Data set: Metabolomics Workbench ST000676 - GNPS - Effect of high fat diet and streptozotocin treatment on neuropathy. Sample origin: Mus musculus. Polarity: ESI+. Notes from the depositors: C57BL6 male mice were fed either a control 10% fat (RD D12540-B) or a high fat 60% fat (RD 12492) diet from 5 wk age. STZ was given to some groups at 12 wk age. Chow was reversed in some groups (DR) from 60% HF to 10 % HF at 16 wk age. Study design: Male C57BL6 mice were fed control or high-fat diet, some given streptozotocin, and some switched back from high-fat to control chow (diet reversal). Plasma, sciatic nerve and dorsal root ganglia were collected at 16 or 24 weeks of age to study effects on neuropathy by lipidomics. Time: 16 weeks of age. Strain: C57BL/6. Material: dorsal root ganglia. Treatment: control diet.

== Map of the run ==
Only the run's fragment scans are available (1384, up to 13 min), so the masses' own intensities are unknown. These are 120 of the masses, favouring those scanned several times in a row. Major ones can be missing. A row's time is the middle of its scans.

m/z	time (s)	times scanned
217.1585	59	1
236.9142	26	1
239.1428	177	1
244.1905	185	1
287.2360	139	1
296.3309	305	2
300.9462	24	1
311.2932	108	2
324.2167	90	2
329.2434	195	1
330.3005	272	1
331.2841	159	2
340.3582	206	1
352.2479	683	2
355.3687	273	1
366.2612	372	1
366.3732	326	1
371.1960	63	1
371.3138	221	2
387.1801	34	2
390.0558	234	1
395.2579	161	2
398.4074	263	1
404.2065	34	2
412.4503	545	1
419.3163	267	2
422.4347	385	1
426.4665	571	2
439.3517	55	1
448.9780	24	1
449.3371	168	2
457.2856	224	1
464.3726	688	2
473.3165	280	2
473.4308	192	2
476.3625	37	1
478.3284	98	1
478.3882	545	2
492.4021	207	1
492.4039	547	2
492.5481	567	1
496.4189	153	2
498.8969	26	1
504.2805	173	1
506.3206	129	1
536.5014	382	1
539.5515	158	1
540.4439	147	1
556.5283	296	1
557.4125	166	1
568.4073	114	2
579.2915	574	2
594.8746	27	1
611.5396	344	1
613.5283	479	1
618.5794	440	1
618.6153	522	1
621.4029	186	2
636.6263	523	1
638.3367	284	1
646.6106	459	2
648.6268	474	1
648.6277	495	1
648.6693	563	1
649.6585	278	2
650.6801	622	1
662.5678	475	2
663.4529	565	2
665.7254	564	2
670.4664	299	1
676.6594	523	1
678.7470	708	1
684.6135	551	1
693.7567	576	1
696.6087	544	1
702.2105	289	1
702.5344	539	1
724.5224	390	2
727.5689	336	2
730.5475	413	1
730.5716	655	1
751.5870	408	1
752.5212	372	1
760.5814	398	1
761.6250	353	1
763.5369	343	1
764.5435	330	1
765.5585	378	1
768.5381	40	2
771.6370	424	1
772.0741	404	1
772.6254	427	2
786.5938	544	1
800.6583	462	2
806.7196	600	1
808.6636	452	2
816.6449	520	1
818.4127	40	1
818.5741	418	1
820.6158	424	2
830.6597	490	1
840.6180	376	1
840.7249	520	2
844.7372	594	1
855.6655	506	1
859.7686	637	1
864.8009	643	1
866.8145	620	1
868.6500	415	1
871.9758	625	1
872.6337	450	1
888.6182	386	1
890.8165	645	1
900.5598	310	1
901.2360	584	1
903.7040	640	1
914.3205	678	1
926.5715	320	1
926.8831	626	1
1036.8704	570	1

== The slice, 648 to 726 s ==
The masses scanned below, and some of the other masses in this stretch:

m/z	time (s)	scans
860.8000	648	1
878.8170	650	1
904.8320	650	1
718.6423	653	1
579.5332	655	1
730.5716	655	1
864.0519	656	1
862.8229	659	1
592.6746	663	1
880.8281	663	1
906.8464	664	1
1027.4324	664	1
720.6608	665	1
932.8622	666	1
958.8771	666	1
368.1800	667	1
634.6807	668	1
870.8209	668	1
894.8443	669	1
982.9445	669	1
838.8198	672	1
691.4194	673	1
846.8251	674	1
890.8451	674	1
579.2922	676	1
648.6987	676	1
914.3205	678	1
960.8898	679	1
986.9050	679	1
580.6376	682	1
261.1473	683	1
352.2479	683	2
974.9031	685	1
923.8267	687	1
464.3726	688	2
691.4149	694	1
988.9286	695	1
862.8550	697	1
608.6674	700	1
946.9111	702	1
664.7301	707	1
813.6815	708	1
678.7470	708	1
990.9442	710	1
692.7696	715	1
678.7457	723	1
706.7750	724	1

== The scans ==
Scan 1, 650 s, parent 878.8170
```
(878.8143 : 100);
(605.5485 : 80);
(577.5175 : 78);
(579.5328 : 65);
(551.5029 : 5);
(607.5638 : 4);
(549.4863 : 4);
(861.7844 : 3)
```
triacylglycerol; TG 52:1; C55H104O6; [M+NH4]+. Sum composition; the individual chains are not resolved.

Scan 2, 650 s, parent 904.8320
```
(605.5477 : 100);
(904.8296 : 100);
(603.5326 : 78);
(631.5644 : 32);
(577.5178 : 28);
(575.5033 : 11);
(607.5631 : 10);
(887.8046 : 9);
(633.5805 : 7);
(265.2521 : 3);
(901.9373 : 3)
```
triacylglycerol; TG 54:2; C57H106O6; [M+NH4]+.

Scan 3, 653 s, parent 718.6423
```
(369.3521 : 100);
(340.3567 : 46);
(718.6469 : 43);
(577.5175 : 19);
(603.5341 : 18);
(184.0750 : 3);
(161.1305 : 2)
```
The ion is C49H84NO2+. Class: Steroids and steroid derivatives.

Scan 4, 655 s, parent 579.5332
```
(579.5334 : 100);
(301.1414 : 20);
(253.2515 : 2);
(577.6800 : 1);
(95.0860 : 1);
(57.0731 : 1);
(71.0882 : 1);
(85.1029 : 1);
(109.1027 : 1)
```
Ranked ion formulas (unconfirmed): C37H71O4+ 0.67.

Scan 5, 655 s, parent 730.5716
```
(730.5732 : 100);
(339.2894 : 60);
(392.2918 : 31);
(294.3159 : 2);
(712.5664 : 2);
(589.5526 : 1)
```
The ion is C41H81NO7P+. Class: Glycerophospholipids.

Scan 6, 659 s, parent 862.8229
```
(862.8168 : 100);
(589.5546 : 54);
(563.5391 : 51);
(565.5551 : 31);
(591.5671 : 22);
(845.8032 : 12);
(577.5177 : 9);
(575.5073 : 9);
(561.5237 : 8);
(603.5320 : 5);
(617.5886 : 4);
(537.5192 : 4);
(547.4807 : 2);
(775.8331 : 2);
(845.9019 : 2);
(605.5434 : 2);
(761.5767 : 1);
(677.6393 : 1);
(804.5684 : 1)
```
[M+NH4]+ of C55H104O5. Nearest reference: TG O-52:2; the fit is partial. Only the total of carbons and double bonds is known. Compound class: ether triacylglycerol.

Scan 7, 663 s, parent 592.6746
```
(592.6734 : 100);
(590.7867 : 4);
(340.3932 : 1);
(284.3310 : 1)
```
Ion formula probably C41H86N+.

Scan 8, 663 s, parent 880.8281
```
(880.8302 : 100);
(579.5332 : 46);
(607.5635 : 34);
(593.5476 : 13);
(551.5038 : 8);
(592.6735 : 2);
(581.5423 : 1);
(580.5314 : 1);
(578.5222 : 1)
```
Level 3: TG 52:0 | C55H106O6 | [M+NH4]+.

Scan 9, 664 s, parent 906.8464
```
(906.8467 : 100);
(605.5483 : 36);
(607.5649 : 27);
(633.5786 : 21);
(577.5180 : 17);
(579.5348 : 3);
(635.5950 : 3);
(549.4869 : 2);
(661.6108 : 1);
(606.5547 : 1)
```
[M+NH4]+ of TG 54:1, C57H108O6 (rule-based lipid annotation).

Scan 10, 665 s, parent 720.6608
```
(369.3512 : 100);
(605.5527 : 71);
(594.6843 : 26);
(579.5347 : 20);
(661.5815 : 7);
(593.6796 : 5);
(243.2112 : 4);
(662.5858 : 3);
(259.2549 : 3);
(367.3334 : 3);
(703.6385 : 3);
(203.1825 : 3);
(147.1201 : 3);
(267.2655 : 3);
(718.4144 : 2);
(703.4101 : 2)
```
The ion is C49H86NO2+.

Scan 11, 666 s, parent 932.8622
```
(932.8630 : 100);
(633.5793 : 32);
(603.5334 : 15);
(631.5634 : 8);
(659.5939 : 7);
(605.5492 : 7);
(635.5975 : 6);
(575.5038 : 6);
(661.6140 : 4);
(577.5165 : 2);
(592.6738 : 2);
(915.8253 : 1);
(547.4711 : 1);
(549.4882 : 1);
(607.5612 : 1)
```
triacylglycerol; TG 56:2; C59H110O6; [M+NH4]+.

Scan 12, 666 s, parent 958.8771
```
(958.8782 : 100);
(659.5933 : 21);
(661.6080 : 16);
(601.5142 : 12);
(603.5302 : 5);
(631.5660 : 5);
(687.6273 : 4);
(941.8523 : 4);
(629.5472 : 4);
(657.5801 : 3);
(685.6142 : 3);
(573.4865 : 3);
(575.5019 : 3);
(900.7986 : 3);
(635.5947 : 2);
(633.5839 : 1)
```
Level 3: TG 58:3 | C61H112O6 | [M+NH4]+. Only the total of carbons and double bonds is known.

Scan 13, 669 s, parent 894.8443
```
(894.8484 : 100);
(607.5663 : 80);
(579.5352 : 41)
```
Likely formula C56H108O6 ([M+NH4]+, ion C56H112NO6+).

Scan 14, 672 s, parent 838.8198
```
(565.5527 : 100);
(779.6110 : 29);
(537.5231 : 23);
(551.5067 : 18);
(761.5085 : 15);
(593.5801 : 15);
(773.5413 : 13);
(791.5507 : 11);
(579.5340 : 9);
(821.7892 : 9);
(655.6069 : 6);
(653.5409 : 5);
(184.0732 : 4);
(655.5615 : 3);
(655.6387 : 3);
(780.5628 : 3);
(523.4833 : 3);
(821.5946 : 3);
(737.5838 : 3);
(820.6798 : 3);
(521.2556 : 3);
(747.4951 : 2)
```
Ion formula probably C53H108NO5+.

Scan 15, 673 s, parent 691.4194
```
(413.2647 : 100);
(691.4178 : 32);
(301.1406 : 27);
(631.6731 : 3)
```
Ion formula probably C40H60NaO8+. A better scan would help confirm this.

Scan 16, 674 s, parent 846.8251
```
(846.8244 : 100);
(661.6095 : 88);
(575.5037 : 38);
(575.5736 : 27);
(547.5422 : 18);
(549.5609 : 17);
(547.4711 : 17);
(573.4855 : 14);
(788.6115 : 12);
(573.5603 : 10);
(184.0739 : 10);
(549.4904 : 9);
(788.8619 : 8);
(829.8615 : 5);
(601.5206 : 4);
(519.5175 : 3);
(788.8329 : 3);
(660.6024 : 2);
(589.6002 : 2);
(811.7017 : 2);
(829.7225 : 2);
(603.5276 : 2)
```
Ion formula probably C55H108NO4+. Another ion of the same compound would help confirm this.

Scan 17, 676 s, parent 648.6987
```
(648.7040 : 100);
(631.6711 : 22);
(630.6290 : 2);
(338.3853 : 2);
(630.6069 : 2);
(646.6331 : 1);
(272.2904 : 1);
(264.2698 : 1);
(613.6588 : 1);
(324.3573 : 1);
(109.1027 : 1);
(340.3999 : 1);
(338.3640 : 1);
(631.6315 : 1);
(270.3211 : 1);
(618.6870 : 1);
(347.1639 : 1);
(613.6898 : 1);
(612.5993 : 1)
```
Ion formula probably C44H90NO+. A better scan would help confirm this.

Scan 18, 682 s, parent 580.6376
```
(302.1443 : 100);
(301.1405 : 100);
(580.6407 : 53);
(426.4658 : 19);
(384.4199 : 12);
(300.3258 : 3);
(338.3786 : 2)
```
Ion formula probably C39H82NO+. This spectrum alone may not be enough to confirm it. Much of the strong signal is not assigned to this ion.

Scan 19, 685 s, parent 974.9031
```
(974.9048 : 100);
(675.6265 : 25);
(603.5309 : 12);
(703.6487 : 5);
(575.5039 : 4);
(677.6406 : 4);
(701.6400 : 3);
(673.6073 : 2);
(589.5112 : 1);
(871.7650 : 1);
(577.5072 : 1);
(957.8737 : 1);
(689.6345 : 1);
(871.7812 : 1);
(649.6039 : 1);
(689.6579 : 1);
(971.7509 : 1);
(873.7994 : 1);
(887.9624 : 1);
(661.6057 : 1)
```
Ion formula probably C62H120NO6+.

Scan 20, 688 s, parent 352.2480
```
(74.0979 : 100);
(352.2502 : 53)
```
The ion is C20H34NO4+. A better scan would help confirm this.

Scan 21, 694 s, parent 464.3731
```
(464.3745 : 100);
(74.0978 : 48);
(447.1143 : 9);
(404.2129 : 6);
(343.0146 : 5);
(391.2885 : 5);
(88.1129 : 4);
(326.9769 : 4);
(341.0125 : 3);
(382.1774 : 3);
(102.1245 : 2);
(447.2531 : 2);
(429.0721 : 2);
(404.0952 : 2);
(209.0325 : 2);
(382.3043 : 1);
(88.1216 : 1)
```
Ion formula probably C28H50NO4+. A better scan would help confirm this.

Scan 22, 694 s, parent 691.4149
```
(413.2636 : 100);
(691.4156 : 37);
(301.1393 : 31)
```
Ion formula probably C40H60NaO8+.

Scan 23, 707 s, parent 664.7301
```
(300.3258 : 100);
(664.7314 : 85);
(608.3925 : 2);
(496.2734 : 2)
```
Ranked ion formulas (unconfirmed): C45H94NO+ 0.57.

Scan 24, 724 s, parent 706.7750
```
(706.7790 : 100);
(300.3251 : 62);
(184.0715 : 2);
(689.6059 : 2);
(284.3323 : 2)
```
Ranked ion formulas (unconfirmed): C48H100NO+ 0.23.

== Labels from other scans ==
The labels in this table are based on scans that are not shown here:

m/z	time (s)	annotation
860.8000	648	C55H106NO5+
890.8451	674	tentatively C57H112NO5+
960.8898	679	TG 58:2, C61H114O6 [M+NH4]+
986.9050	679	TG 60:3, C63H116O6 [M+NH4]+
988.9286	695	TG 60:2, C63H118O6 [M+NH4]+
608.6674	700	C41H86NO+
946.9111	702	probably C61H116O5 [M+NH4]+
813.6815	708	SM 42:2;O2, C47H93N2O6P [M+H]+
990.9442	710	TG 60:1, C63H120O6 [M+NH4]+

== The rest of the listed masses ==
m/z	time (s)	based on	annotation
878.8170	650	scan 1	TG 52:1, C55H104O6 [M+NH4]+
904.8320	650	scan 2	TG 54:2, C57H106O6 [M+NH4]+
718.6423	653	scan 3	C49H84NO2+
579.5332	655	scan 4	unknown
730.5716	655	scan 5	C41H81NO7P+
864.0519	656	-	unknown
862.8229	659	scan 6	tentatively TG O-52:2 or an isomer, C55H104O5 [M+NH4]+
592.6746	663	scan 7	tentatively C41H86N+
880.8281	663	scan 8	TG 52:0, C55H106O6 [M+NH4]+
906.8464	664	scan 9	TG 54:1, C57H108O6 [M+NH4]+
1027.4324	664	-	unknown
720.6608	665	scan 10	C49H86NO2+
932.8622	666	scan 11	TG 56:2, C59H110O6 [M+NH4]+
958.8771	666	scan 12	TG 58:3, C61H112O6 [M+NH4]+
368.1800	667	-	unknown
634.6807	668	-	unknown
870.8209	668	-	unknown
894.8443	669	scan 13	probably C56H108O6 [M+NH4]+
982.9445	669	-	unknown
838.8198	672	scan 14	tentatively C53H108NO5+
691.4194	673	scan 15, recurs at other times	tentatively C40H60NaO8+ (perhaps background, or a peak's tail)
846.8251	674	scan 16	tentatively C55H108NO4+
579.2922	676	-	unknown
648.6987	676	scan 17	tentatively C44H90NO+
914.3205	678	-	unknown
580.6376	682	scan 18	tentatively C39H82NO+ (the spectrum may be mixed)
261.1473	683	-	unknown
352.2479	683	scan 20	probably C20H34NO4+
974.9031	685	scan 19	tentatively C62H120NO6+
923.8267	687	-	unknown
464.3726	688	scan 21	tentatively C28H50NO4+
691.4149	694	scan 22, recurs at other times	tentatively C40H60NaO8+ (perhaps background, or a peak's tail)
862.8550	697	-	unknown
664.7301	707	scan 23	unknown
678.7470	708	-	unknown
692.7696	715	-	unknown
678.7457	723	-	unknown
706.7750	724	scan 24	unknown